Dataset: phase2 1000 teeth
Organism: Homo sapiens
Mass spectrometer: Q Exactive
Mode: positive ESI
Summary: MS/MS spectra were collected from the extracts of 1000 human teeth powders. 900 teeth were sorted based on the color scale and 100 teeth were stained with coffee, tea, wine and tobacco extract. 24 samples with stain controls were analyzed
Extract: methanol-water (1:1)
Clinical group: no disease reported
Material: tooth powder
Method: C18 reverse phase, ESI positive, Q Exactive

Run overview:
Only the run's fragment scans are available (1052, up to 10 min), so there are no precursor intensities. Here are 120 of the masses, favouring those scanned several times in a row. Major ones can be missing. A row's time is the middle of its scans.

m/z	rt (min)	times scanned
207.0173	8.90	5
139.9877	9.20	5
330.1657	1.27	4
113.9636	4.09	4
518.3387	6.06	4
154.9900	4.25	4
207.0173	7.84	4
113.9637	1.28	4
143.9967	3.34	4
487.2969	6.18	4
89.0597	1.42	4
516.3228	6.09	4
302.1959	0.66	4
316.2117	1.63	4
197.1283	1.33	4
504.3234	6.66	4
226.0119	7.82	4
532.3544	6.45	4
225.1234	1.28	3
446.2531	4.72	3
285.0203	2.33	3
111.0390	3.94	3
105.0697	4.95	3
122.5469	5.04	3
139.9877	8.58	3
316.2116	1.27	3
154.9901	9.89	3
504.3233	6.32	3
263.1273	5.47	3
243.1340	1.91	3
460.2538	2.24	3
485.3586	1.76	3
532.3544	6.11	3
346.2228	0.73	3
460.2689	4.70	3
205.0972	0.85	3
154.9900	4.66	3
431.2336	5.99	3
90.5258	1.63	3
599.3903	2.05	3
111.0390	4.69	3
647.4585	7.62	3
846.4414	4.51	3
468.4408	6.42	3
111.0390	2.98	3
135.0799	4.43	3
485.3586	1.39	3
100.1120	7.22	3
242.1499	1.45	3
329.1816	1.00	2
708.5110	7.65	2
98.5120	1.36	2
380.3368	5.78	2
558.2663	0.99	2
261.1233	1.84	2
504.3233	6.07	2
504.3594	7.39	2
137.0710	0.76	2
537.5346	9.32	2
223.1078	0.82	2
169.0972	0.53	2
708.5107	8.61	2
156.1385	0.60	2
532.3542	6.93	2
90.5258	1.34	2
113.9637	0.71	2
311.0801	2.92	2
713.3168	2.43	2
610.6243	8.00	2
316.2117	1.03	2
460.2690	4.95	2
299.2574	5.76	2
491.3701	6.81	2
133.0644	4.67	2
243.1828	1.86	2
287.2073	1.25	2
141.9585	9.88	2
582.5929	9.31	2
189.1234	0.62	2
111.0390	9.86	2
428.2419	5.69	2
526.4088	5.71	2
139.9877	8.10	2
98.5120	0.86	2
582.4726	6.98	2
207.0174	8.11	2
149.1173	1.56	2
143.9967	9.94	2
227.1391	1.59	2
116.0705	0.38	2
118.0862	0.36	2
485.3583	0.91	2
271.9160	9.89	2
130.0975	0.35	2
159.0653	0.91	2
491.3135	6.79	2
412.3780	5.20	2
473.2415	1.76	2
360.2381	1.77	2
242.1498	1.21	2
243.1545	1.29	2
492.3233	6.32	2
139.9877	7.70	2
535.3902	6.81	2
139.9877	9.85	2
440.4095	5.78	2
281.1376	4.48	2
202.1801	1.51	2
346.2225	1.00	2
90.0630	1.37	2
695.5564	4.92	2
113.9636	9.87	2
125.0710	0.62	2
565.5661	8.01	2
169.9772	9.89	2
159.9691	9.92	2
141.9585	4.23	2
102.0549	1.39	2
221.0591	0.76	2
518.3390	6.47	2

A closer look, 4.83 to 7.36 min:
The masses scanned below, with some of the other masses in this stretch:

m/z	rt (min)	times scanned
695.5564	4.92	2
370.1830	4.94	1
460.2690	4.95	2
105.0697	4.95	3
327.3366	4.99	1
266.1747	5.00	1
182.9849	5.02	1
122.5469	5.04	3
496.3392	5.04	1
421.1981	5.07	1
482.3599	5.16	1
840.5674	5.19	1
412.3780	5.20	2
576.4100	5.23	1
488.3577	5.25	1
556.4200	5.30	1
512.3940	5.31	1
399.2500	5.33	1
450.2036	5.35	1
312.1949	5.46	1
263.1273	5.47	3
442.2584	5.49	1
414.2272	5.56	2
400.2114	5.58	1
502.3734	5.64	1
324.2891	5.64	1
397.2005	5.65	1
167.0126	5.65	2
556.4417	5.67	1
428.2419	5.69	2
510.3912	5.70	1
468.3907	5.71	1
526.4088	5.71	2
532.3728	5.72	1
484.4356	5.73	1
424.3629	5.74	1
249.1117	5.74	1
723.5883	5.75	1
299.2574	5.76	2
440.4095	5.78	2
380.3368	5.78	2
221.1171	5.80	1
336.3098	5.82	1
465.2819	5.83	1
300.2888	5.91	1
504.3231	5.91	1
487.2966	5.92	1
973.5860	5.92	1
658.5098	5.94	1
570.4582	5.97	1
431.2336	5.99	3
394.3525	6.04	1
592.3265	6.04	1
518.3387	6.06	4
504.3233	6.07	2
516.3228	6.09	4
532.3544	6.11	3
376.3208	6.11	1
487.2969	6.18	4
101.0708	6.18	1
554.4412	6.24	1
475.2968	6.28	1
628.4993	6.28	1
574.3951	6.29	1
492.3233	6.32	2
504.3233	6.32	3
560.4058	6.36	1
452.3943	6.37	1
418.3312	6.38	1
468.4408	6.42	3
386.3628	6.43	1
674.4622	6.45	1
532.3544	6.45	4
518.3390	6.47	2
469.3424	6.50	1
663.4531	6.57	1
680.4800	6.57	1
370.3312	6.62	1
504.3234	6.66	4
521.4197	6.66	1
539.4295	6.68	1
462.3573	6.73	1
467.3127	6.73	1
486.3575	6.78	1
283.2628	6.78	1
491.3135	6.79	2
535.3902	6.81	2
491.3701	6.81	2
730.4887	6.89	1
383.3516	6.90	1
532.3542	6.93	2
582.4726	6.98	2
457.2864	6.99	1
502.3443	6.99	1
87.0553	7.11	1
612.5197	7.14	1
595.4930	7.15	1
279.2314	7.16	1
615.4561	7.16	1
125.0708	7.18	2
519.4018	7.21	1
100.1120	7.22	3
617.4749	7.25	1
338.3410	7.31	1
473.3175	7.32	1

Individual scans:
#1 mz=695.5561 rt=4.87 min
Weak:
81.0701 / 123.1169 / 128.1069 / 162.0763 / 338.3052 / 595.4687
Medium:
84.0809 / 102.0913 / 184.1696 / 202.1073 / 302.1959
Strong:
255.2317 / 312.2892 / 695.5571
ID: Tentative formulas, best first: C40H75N2O7+, score 0.80. If C40H75N2O7+: assigned product ions: 595.4687 C34H63N2O6+, 338.3052 C21H40NO2+, 312.2892 C19H38NO2+, 302.1959 C15H28NO5+, 255.2317 C16H31O2+, 202.1073 C9H16NO4+, 184.1696 C11H22NO+, 162.0763 C6H12NO4+, 128.1069 C7H14NO+, 123.1169 C9H15+, 102.0913 C5H12NO+, 84.0809 C5H10N+, 81.0701 C6H9+.

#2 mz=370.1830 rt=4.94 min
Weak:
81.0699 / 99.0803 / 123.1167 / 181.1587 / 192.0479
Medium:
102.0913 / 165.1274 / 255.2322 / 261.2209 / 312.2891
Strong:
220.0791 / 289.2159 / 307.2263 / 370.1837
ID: Small ions: 165.1274 C11H17O+, 123.1167 C9H15+, 102.0913 C5H12NO+, 99.0803 C6H11O+, 81.0699 C6H9+.

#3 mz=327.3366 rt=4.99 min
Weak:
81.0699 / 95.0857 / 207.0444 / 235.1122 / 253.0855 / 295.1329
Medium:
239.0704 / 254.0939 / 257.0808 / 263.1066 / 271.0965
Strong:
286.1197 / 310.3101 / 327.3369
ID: Ion C20H43N2O+, likely [M+H]+ of C20H42N2O; structure open.

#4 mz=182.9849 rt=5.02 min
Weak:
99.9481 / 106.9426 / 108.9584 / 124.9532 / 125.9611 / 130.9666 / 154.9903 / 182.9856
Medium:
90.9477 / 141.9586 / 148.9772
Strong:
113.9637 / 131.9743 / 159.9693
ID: Likely iron adduct ion: FeC5H7N2O2+.

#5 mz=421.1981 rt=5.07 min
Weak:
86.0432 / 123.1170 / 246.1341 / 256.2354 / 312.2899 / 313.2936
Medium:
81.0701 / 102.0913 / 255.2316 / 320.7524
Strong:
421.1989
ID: Ion formula C24H30NaO5+; adduct and structure open. This ion alone may not settle the call.

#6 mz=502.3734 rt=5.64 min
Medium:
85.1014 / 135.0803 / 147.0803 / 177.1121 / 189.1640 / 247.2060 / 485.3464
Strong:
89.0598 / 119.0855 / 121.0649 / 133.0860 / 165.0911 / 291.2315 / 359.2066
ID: Ion C27H52NO7+, likely [M+NH4]+ of C27H48O7; structure open. Class: Benzene and substituted derivatives.
Fragment ions:
85.1014: C6H13+
119.0855: C9H11+
121.0649: C8H9O+
135.0803: C9H11O+
147.0803: C10H11O+
165.0911: C10H13O2+
189.1640: C14H21+
247.2060: C17H27O+
359.2066: C18H31O7+
485.3464: C27H49O7+
Ranked candidates for C27H48O7 [M+NH4]+:
CCCCCCC(C)(C)c1ccc(OCCOCCOCCOCCOCCOCCO)cc1 (0.21)
CCCCCCCCCc1ccc(OCCOCCOCCOCCOCCOCCO)cc1 (0.14)
other (0.65)

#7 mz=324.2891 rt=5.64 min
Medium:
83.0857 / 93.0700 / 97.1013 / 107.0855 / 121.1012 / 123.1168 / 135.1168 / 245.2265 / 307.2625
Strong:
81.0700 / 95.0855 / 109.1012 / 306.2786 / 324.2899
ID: Ion C20H38NO2+, likely [M+H]+ of C20H37NO2; structure open.
Fragment ions:
81.0700: C6H9+
83.0857: C6H11+
93.0700: C7H9+
95.0855: C7H11+
97.1013: C7H13+
107.0855: C8H11+
109.1012: C8H13+
121.1012: C9H13+
123.1168: C9H15+
135.1168: C10H15+
245.2265: C18H29+
306.2786: C20H36NO+
307.2625: C20H35O2+
324.2899: C20H38NO2+ precursor

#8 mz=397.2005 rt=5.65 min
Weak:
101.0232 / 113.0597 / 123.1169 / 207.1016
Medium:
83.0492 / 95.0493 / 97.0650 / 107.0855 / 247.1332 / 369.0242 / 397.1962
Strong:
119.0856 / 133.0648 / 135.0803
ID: Ion C24H29O5+, likely [M+H]+ of C24H28O5; structure open.
Fragment ions:
83.0492: C5H7O+
95.0493: C6H7O+
97.0650: C6H9O+
101.0232: C4H5O3+
107.0855: C8H11+
113.0597: C6H9O2+
119.0856: C9H11+
123.1169: C9H15+
133.0648: C9H9O+
135.0803: C9H11O+
207.1016: C12H15O3+
247.1332: C15H19O3+

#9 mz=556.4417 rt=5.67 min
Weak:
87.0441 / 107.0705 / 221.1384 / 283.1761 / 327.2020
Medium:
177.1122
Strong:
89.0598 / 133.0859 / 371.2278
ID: Likely Octaethylene glycol monododecyl ether, CCCCCCCCCCCCOCCOCCOCCOCCOCCOCCOCCOCCO or a close isomer (C28H58O9, [M+NH4]+). Class: Organooxygen compounds.
Fragment ions:
87.0441: C4H7O2+
89.0598: C4H9O2+
133.0859: C6H13O3+
177.1122: C8H17O4+
283.1761: C12H27O7+
371.2278: C16H35O9+

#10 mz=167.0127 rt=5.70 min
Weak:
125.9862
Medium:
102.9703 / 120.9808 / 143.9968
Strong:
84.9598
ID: Reads as inorganic or metal-containing ion.

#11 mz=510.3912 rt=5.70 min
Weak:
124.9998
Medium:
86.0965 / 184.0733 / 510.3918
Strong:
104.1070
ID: Likely the lipid LPC O-18:0 (C26H56NO6P, [M+H]+).
Fragment ions:
86.0965: C5H12N+
104.1070: C5H14NO+
124.9998: C2H6O4P+
184.0733: C5H15NO4P+
510.3918: C26H57NO6P+ precursor

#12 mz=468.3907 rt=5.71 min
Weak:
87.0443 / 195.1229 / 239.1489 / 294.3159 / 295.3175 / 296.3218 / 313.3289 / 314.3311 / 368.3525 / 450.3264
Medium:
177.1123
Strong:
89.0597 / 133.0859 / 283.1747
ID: Ion C24H54NO7+, likely [M+NH4]+ of C24H50O7; structure open. Class: Organooxygen compounds.
Fragment ions:
195.1229: C8H19O5+
239.1489: C10H23O6+
283.1747: C12H27O7+
Ranked candidates for C24H50O7 [M+NH4]+:
Hexaethylene glycol monododecyl ether, CCCCCCCCCCCCOCCOCCOCCOCCOCCOCCO (0.15)
CCCCCCCCCCC(C)OCCOCCOCCOCCOCCOCCO (in silico) (0.05)
CCCCCCCC(CCCC)OCCOCCOCCOCCOCCOCCO (0.04)
other (0.76)

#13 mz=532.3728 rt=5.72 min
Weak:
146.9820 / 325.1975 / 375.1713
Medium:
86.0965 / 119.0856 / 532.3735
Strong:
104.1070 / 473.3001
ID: Elutes with scan 11, and the two masses fit one molecule, C26H56NO6P, as [M+H]+ there and [M+Na]+ here. Likely the lipid LPC O-18:0 (C26H56NO6P, [M+Na]+).
Fragment ions:
86.0965: C5H12N+
104.1070: C5H14NO+
119.0856: C9H11+
146.9820: C2H5NaO4P+
473.3001: C23H47NaO6P+
532.3735: C26H56NNaO6P+ precursor

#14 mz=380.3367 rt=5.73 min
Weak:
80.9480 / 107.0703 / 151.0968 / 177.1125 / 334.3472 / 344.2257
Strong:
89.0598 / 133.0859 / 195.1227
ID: [M+NH4]+ of C20H42O5; a weak lead is 3,6,9,12-Tetraoxatetracosan-1-ol, CCCCCCCCCCCCOCCOCCOCCOCCO or something close to it. Class: Organooxygen compounds.
Fragment ions:
107.0703: C4H11O3+
151.0968: C6H15O4+
195.1227: C8H19O5+

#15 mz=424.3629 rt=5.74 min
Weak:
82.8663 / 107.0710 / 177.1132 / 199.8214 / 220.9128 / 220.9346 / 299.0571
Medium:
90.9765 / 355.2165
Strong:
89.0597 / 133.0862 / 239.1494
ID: Likely Laureth-5, CCCCCCCCCCCCOCCOCCOCCOCCOCCO or a close isomer (C22H46O6, [M+NH4]+). Class: Organooxygen compounds.
Fragment ions:
107.0710: C4H11O3+
239.1494: C10H23O6+
Ranked candidates for C22H46O6 [M+NH4]+:
Laureth-5, CCCCCCCCCCCCOCCOCCOCCOCCOCCO (0.48)
CCCCCCCCCCC(C)OCCOCCOCCOCCOCCO (0.17)
CCCCCCCCCC(CC)OCCOCCOCCOCCOCCO (0.09)
CCCCCCCC(CCCC)OCCOCCOCCOCCOCCO (0.04)
other (0.22)

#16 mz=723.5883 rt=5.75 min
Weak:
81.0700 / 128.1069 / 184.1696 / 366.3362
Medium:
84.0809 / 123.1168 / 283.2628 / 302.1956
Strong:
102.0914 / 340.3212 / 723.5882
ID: Tentative composition C42H79N2O7+.
Fragment ions:
81.0700: C6H9+
84.0809: C5H10N+
102.0914: C5H12NO+
123.1168: C9H15+
128.1069: C7H14NO+
184.1696: C11H22NO+
283.2628: C18H35O2+
302.1956: C15H28NO5+
340.3212: C21H42NO2+
723.5882: C42H79N2O7+ precursor

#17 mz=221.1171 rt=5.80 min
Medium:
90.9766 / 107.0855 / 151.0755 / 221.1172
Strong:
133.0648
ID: Ion C13H17O3+, likely [M+H]+ of C13H16O3; structure open. Class: Benzene and substituted derivatives.
Fragment ions:
107.0855: C8H11+
133.0648: C9H9O+
151.0755: C9H11O2+
221.1172: C13H17O3+ precursor
Ranked candidates for C13H16O3 [M+H]+:
Cc1cc(C)cc(C(=O)OCC=CCO)c1 (in silico) (0.05)
Cc1ccc(C(=O)OCC=CCO)c(C)c1 (in silico) (0.05)
Cc1cccc(C(=O)OCC=CCO)c1C (in silico) (0.04)
other (0.86)

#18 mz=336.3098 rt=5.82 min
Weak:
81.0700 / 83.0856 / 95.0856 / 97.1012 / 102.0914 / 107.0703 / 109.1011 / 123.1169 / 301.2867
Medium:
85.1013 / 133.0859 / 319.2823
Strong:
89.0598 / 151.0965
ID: Likely Triethylene Glycol Monododecyl Ether, CCCCCCCCCCCCOCCOCCOCCO or a close isomer (C18H38O4, [M+NH4]+). Class: Organooxygen compounds.
Fragment ions:
81.0700: C6H9+
83.0856: C6H11+
85.1013: C6H13+
95.0856: C7H11+
97.1012: C7H13+
107.0703: C4H11O3+
109.1011: C8H13+
123.1169: C9H15+
151.0965: C6H15O4+

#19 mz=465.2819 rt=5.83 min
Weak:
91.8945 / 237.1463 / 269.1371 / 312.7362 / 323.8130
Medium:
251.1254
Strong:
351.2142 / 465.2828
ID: Tentative composition C26H41O7+. Possibly formed in the source.

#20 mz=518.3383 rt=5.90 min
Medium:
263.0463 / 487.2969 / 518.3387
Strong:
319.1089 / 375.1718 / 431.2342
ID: Tentative formulas, best first: C30H49NO4P+, score 0.32. Losses from the precursor: CH5N to 487.2969.

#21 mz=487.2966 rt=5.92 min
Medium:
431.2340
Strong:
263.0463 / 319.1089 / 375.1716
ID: Tentatively CC(C)(C)c1cc2c(c(C(C)(C)C)c1)OP(=O)(O)Oc1c(cc(C(C)(C)C)cc1C(C)(C)C)C2 (C29H43O4P, [M+H]+). Class: Organic phosphoric acids and derivatives.
Fragment ions:
263.0463: C13H12O4P+
319.1089: C17H20O4P+
375.1716: C21H28O4P+
431.2340: C25H36O4P+
Ranked candidates for C29H43O4P [M+H]+:
CC(C)(C)c1cc2c(c(C(C)(C)C)c1)OP(=O)(O)Oc1c(cc(C(C)(C)C)cc1C(C)(C)C)C2 (0.54)
CC(C)(C)c1ccc2c(C(C)(C)C)c1Cc1c(C(C)(C)C)ccc(c1C(C)(C)C)OP(=O)(O)O2 (0.04)
COP1(=O)Oc2c(cc(C(C)(C)C)cc2C(C)(C)C)-c2cc(C(C)(C)C)cc(C(C)(C)C)c2O1 (0.04)
CC(C)(C)c1cc2c(c(C(C)(C)C)c1)Cc1c(cc(C(C)(C)C)cc1C(C)(C)C)OP(=O)(O)O2 (0.04)
other (0.34)

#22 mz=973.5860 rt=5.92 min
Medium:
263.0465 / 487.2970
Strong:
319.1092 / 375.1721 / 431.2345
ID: Comes out with scan 21, and together they fit one molecule, C29H43O4P, as [M+H]+ there and [2M+H]+ here. That would make the ion C58H87O8P2+.
Fragment ions:
263.0465: C13H12O4P+
319.1092: C17H20O4P+
375.1721: C21H28O4P+
431.2345: C25H36O4P+

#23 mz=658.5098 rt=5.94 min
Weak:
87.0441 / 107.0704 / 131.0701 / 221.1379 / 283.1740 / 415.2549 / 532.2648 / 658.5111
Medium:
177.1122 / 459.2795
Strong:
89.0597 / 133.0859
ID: Ion C33H72NO11+, likely [M+NH4]+ of C33H68O11; structure open. Class: Organooxygen compounds.
Fragment ions:
87.0441: C4H7O2+
89.0597: C4H9O2+
133.0859: C6H13O3+
177.1122: C8H17O4+
459.2795: C20H43O11+
658.5111: C33H72NO11+ precursor
Ranked candidates for C33H68O11 [M+NH4]+:
C13-Alcohol-10-ethoxylate, CCCCCCCCCCCCCOCCOCCOCCOCCOCCOCCOCCOCCOCCOCCO (0.23)
CCCCCCCCCCCC(C)OCCOCCOCCOCCOCCOCCOCCOCCOCCOCCO (0.20)
CC(C)CCCCCCCCCCOCCOCCOCCOCCOCCOCCOCCOCCOCCOCCO (0.05)
other (0.52)

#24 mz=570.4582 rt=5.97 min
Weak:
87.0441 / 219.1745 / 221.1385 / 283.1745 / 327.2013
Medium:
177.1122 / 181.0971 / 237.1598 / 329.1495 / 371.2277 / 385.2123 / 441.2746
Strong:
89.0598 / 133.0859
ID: Ion C29H64NO9+, likely [M+NH4]+ of C29H60O9; structure open. This scan alone may not settle the call.
Fragment ions:
87.0441: C4H7O2+
89.0598: C4H9O2+
133.0859: C6H13O3+
177.1122: C8H17O4+
219.1745: C15H23O+
371.2277: C16H35O9+
Ranked candidates for C29H60O9 [M+NH4]+:
CCCCCCCCCCCCCOCCOCCOCCOCCOCCOCCOCCOCCO (0.17)
CCCCCCCCCCCCOCCOCCOCCOCCOCCOCCOCCOCCOC (0.03)
other (0.80)

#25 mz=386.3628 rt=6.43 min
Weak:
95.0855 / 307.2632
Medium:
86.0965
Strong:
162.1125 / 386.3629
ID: Ion formula C23H48NO3+; adduct and structure open.
Fragment ions:
86.0965: C5H12N+
162.1125: C7H16NO3+
386.3629: C23H48NO3+ precursor

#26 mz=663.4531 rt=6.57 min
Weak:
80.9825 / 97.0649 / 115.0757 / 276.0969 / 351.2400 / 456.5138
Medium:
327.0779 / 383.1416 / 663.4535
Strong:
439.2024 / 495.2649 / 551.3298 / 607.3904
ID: [M+H]+, C42H63O4P, CC(C)(C)c1cc(C(C)(C)C)ccc1OP(=O)(Oc1ccc(C(C)(C)C)cc1C(C)(C)C)Oc1ccc(C(C)(C)C)cc1C(C)(C)C, Tris(2,4-di-tert-butylphenyl)phosphate [level 2]. Belongs to Organic acids and derivatives > Organic phosphoric acids and derivatives.
Fragment ions:
383.1416: C22H24O4P+
439.2024: C26H32O4P+
495.2649: C30H40O4P+
551.3298: C34H48O4P+
607.3904: C38H56O4P+
663.4535: C42H64O4P+ precursor

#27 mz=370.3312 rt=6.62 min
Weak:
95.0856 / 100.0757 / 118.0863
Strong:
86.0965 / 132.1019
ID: Ion C22H44NO3+, likely [M+H]+ of C22H43NO3; structure open. Class: Carboxylic acids and derivatives.
Fragment ions:
86.0965: C5H12N+
100.0757: C5H10NO+
132.1019: C6H14NO2+

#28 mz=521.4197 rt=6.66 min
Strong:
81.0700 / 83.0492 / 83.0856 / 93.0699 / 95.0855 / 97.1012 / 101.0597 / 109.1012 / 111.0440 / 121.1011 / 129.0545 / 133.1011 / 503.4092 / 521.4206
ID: Tentative composition C32H57O5+.
Fragment ions:
81.0700: C6H9+
83.0492: C5H7O+
83.0856: C6H11+
93.0699: C7H9+
95.0855: C7H11+
97.1012: C7H13+
101.0597: C5H9O2+
109.1012: C8H13+
111.0440: C6H7O2+
121.1011: C9H13+
129.0545: C6H9O3+
133.1011: C10H13+
503.4092: C32H55O4+
521.4206: C32H57O5+ precursor

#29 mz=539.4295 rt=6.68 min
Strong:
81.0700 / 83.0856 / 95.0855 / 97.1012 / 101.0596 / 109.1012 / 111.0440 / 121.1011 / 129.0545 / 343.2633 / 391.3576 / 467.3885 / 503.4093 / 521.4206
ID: Tentative composition C32H59O6+. This ion alone may not settle the call.
Fragment ions:
81.0700: C6H9+
83.0856: C6H11+
95.0855: C7H11+
97.1012: C7H13+
101.0596: C5H9O2+
109.1012: C8H13+
111.0440: C6H7O2+
121.1011: C9H13+
129.0545: C6H9O3+
391.3576: C26H47O2+
467.3885: C32H51O2+
503.4093: C32H55O4+
521.4206: C32H57O5+

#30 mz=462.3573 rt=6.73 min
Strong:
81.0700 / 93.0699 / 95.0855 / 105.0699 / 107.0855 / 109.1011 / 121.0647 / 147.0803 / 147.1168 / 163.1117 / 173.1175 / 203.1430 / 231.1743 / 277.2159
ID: Formula only (level 4): C28H47NO4, [M+H]+.
Fragment ions:
81.0700: C6H9+
93.0699: C7H9+
95.0855: C7H11+
105.0699: C8H9+
107.0855: C8H11+
109.1011: C8H13+
121.0647: C8H9O+
147.0803: C10H11O+
147.1168: C11H15+
163.1117: C11H15O+
173.1175: C9H17O3+
203.1430: C14H19O+
231.1743: C16H23O+
277.2159: C18H29O2+

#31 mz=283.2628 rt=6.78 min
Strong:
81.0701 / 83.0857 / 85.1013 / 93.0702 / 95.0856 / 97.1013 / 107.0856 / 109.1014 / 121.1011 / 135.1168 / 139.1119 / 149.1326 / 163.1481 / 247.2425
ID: Ion formula C18H35O2+; adduct and structure open.
Fragment ions:
81.0701: C6H9+
83.0857: C6H11+
85.1013: C6H13+
93.0702: C7H9+
95.0856: C7H11+
97.1013: C7H13+
107.0856: C8H11+
109.1014: C8H13+
121.1011: C9H13+
135.1168: C10H15+
139.1119: C9H15O+
149.1326: C11H17+
247.2425: C18H31+

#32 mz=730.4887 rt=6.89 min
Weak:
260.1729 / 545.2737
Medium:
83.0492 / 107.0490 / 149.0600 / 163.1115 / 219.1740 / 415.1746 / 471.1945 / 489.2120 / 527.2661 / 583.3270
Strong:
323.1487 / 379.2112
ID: Ion C42H68NO9+, likely [M+NH4]+ of C42H64O9; structure open. Class: Benzene and substituted derivatives.
Fragment ions:
83.0492: C5H7O+
107.0490: C7H7O+
149.0600: C9H9O2+
163.1115: C11H15O+
219.1740: C15H23O+
323.1487: C17H23O6+
379.2112: C21H31O6+
415.1746: C23H27O7+
489.2120: C26H33O9+
545.2737: C30H41O9+
Ranked candidates for C42H64O9 [M+NH4]+:
CCC(=O)OCC(CO)(COC(=O)CCc1cc(C(C)(C)C)c(O)c(C(C)(C)C)c1)COC(=O)CCc1cc(C(C)(C)C)c(O)c(C(C)(C)C)c1 (in silico) (0.12)
CC(C)(C)c1cc(CCC(=O)OCC(CO)(COCC2CO2)COC(=O)CCc2cc(C(C)(C)C)c(O)c(C(C)(C)C)c2)cc(C(C)(C)C)c1O (in silico) (0.08)
other (0.80)

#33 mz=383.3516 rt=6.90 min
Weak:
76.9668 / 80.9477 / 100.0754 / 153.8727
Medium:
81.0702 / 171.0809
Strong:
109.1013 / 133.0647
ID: Ion C24H47O3+, likely [M+H]+ of C24H46O3; structure open.
Fragment ions:
81.0702: C6H9+
109.1013: C8H13+
Ranked candidates for C24H46O3 [M+H]+:
CCCCCCCCCCCCCCCC(=O)OC(C)(C)C1CCC(C)O1 (in silico) (0.09)
Lauric anhydride, CCCCCCCCCCCC(=O)OC(=O)CCCCCCCCCCC (0.06)
CCCCCCCCCCCCCCCC(=O)OC(C)C1CCC(O)CC1 (in silico) (0.04)
other (0.81)

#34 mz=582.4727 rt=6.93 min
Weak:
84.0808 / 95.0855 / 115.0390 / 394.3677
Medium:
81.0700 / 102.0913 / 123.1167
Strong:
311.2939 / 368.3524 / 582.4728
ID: Ion formula C34H64NO6+; adduct and structure open.
Fragment ions:
81.0700: C6H9+
84.0808: C5H10N+
102.0913: C5H12NO+
115.0390: C5H7O3+
123.1167: C9H15+
311.2939: C20H39O2+
368.3524: C23H46NO2+
582.4728: C34H64NO6+ precursor

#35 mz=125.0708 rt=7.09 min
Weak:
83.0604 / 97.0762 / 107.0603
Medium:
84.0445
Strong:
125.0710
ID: Ion formula C6H9N2O+; adduct and structure open.
Fragment ions:
83.0604: C4H7N2+
84.0445: C4H6NO+
97.0762: C5H9N2+
107.0603: C6H7N2+
125.0710: C6H9N2O+ precursor

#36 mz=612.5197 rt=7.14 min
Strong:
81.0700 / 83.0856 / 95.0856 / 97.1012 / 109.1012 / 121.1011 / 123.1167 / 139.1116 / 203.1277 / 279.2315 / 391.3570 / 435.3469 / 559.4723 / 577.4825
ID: Ion C36H70NO6+, likely [M+NH4]+ of C36H66O6; structure open.
Fragment ions:
81.0700: C6H9+
83.0856: C6H11+
95.0856: C7H11+
97.1012: C7H13+
109.1012: C8H13+
121.1011: C9H13+
123.1167: C9H15+
139.1116: C9H15O+
203.1277: C10H19O4+
279.2315: C18H31O2+
391.3570: C26H47O2+
559.4723: C36H63O4+
577.4825: C36H65O5+

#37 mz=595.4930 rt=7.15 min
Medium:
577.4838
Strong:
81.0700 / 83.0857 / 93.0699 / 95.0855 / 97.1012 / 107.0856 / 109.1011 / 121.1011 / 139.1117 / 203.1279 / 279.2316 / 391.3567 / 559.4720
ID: Comes out with scan 36, and the two masses fit one molecule, C36H66O6, as [M+NH4]+ there and [M+H]+ here. That would make the ion C36H67O6+.
Fragment ions:
81.0700: C6H9+
83.0857: C6H11+
93.0699: C7H9+
95.0855: C7H11+
97.1012: C7H13+
107.0856: C8H11+
109.1011: C8H13+
121.1011: C9H13+
139.1117: C9H15O+
203.1279: C10H19O4+
279.2316: C18H31O2+
391.3567: C26H47O2+
559.4720: C36H63O4+
577.4838: C36H65O5+

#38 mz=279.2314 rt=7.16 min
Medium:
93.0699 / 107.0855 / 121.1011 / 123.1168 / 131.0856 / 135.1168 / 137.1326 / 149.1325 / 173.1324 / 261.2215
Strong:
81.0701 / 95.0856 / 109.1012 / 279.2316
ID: C18H30O2, seen as [M+H]+: FA 18:3. (fatty acid).
Fragment ions:
81.0701: C6H9+
93.0699: C7H9+
95.0856: C7H11+
107.0855: C8H11+
109.1012: C8H13+
121.1011: C9H13+
123.1168: C9H15+
131.0856: C10H11+
135.1168: C10H15+
137.1326: C10H17+
149.1325: C11H17+
261.2215: C18H29O+
279.2316: C18H31O2+ precursor

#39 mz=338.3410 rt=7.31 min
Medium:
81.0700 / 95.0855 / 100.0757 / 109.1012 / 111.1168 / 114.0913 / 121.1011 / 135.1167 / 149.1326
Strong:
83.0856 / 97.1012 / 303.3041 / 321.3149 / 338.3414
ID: Ion C22H44NO+, likely [M+H]+ of C22H43NO; structure open. Class: Fatty Acyls.
Fragment ions:
81.0700: C6H9+
83.0856: C6H11+
95.0855: C7H11+
97.1012: C7H13+
100.0757: C5H10NO+
109.1012: C8H13+
111.1168: C8H15+
114.0913: C6H12NO+
121.1011: C9H13+
135.1167: C10H15+
149.1326: C11H17+
303.3041: C22H39+
321.3149: C22H41O+
338.3414: C22H44NO+ precursor

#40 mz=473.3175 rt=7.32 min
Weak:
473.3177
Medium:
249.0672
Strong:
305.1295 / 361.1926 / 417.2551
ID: Ion C29H46O3P+, likely [M+H]+ of C29H45O3P; structure open. Class: Benzene and substituted derivatives.
Fragment ions:
249.0672: C13H14O3P+
305.1295: C17H22O3P+
361.1926: C21H30O3P+
417.2551: C25H38O3P+
473.3177: C29H46O3P+ precursor
Ranked candidates for C29H45O3P [M+H]+:
CC(C)(C)c1ccc(OP(C)(=O)Oc2ccc(C(C)(C)C)cc2C(C)(C)C)c(C(C)(C)C)c1 (0.25)
bis(2,4-ditert-butylphenyl) methyl phosphite, COP(Oc1ccc(C(C)(C)C)cc1C(C)(C)C)Oc1ccc(C(C)(C)C)cc1C(C)(C)C (0.14)
Cc1cc(C(C)(C)C)c(OP(O)Oc2ccc(C(C)(C)C)cc2C(C)(C)C)c(C(C)(C)C)c1 (0.11)
other (0.50)

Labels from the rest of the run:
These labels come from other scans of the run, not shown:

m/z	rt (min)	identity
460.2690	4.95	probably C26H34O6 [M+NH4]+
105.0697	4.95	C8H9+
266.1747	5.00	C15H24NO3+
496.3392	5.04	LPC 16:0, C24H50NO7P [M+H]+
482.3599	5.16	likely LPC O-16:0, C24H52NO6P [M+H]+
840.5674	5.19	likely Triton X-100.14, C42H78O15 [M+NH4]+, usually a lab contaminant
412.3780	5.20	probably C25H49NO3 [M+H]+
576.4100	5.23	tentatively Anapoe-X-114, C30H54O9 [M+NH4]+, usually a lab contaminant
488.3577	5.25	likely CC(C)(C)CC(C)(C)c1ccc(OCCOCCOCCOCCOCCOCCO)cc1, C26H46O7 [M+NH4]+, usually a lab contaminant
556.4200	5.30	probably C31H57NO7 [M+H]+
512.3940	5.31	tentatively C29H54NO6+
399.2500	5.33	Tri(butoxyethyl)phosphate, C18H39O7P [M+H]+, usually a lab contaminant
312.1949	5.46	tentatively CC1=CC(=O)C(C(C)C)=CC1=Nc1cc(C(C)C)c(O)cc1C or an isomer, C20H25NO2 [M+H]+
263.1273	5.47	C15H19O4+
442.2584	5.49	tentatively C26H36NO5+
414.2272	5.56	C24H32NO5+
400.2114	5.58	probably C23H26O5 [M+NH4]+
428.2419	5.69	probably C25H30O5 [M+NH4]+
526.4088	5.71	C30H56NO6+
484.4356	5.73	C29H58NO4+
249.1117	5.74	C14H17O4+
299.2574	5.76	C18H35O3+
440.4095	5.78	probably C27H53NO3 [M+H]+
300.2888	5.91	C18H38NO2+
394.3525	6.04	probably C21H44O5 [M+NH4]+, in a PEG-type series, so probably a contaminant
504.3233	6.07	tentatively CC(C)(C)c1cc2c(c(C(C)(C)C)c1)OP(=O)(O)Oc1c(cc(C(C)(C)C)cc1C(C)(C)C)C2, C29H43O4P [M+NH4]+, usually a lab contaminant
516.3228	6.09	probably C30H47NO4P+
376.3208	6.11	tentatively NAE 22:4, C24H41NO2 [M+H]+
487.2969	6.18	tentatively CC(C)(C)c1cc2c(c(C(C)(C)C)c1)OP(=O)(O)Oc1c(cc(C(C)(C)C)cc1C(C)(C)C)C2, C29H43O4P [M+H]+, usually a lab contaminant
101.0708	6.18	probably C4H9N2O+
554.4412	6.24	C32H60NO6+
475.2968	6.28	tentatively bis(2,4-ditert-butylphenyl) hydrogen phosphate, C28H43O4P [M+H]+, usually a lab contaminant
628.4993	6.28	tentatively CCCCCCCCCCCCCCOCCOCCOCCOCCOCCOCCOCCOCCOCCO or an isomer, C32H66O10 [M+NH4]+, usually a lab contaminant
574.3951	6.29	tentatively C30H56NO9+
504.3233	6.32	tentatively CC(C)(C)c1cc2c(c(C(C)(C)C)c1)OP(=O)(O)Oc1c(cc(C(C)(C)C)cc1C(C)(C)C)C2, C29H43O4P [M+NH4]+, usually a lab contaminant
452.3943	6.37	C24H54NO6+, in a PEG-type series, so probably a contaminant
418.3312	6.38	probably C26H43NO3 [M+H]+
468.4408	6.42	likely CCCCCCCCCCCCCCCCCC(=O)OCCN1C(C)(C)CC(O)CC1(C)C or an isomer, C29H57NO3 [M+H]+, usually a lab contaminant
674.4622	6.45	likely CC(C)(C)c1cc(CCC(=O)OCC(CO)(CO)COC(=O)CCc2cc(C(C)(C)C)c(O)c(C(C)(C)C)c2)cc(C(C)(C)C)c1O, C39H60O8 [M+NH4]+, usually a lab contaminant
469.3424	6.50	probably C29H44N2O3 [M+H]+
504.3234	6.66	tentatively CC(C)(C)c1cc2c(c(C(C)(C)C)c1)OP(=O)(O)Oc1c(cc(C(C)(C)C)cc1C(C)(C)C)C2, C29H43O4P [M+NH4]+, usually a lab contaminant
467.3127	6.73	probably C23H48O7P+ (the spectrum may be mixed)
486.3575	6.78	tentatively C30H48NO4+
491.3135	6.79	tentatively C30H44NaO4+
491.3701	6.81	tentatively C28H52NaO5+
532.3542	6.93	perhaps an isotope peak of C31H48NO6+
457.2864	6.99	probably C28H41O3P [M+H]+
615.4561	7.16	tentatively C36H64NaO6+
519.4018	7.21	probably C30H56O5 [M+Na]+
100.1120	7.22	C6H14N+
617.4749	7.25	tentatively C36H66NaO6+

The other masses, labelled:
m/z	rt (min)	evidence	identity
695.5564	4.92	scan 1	unknown
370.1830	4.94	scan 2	unknown
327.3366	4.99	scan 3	probably C20H42N2O [M+H]+
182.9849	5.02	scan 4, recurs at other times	probably an iron adduct ion (perhaps background, or a peak's tail)
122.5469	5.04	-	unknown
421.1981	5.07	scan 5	probably C24H30NaO5+
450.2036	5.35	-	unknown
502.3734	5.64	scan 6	probably C27H48O7 [M+NH4]+, in a PEG-type series, so probably a contaminant
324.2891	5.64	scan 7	probably C20H37NO2 [M+H]+
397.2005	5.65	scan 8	probably C24H28O5 [M+H]+
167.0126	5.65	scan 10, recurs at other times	probably an inorganic or metal-containing ion (perhaps background, or a peak's tail)
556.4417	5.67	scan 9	likely Octaethylene glycol monododecyl ether or an isomer, C28H58O9 [M+NH4]+, usually a lab contaminant
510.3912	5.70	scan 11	likely LPC O-18:0, C26H56NO6P [M+H]+
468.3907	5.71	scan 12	probably C24H50O7 [M+NH4]+, in a PEG-type series, so probably a contaminant
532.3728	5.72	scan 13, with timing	probably [M+Na]+ of the molecule that gives 510.3912 (likely LPC O-18:0)
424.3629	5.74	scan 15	likely Laureth-5 or an isomer, C22H46O6 [M+NH4]+, usually a lab contaminant
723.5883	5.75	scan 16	tentatively C42H79N2O7+
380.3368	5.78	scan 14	tentatively 3,6,9,12-Tetraoxatetracosan-1-ol or an isomer, C20H42O5 [M+NH4]+, usually a lab contaminant
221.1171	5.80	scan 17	probably C13H16O3 [M+H]+
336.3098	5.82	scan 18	likely Triethylene Glycol Monododecyl Ether or an isomer, C18H38O4 [M+NH4]+, usually a lab contaminant
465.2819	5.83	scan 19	tentatively C26H41O7+
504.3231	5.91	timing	probably [M+NH4]+ of the molecule that gives 487.2966 (C29H43O4P), usually a lab contaminant
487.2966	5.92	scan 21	tentatively CC(C)(C)c1cc2c(c(C(C)(C)C)c1)OP(=O)(O)Oc1c(cc(C(C)(C)C)cc1C(C)(C)C)C2, C29H43O4P [M+H]+, usually a lab contaminant
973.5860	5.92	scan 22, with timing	probably [2M+H]+ of the molecule that gives 487.2966 (C29H43O4P), usually a lab contaminant
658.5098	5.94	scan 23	probably C33H68O11 [M+NH4]+
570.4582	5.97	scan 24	probably C29H60O9 [M+NH4]+, in a PEG-type series, so probably a contaminant
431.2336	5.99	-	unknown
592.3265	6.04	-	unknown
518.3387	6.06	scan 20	unknown
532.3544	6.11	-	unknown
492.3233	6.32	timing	probably [M+NH4]+ of the molecule that gives 475.2968 (C28H43O4P), usually a lab contaminant
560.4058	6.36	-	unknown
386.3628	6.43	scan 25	C23H48NO3+
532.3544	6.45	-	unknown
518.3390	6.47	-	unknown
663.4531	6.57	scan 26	putatively Tris(2,4-di-tert-butylphenyl)phosphate, C42H63O4P [M+H]+, usually a lab contaminant
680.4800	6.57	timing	probably [M+NH4]+ of the molecule that gives 663.4531 (putatively Tris(2,4-di-tert-butylphenyl)phosphate), usually a lab contaminant
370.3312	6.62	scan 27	probably C22H43NO3 [M+H]+
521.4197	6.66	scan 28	tentatively C32H57O5+
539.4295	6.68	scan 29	tentatively C32H59O6+
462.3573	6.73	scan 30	probably C28H47NO4 [M+H]+
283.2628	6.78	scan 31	C18H35O2+
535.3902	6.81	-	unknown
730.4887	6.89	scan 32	probably C42H64O9 [M+NH4]+
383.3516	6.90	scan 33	probably C24H46O3 [M+H]+
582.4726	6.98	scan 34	C34H64NO6+
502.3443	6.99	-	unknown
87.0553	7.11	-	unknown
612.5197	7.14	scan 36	probably C36H66O6 [M+NH4]+
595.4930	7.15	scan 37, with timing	probably [M+H]+ of the molecule that gives 612.5197 (C36H66O6)
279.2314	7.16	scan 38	putatively FA 18:3, C18H30O2 [M+H]+
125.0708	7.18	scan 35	C6H9N2O+
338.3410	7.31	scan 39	probably C22H43NO [M+H]+
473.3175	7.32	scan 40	probably C29H45O3P [M+H]+

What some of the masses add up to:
- At 5.70 min, 2 masses probably come from one molecule, likely LPC O-18:0 (C26H56NO6P): 510.3912 [M+H]+ and 532.3728 [M+Na]+.
- At 5.92 min, 3 masses probably come from one molecule, tentatively CC(C)(C)c1cc2c(c(C(C)(C)C)c1)OP(=O)(O)Oc1c(cc(C(C)(C)C)cc1C(C)(C)C)C2 (C29H43O4P), usually a lab contaminant: 487.2966 [M+H]+, 504.3231 [M+NH4]+ and 973.5860 [2M+H]+.
- At 6.28 min, 2 masses probably come from one molecule, tentatively bis(2,4-ditert-butylphenyl) hydrogen phosphate (C28H43O4P), usually a lab contaminant: 475.2968 [M+H]+ and 492.3233 [M+NH4]+.
- At 6.57 min, 2 masses probably come from one molecule, putatively Tris(2,4-di-tert-butylphenyl)phosphate (C42H63O4P), usually a lab contaminant: 663.4531 [M+H]+ and 680.4800 [M+NH4]+.
- At 7.14 min, 2 masses probably come from one molecule, C36H66O6: 612.5197 [M+NH4]+ and 595.4930 [M+H]+.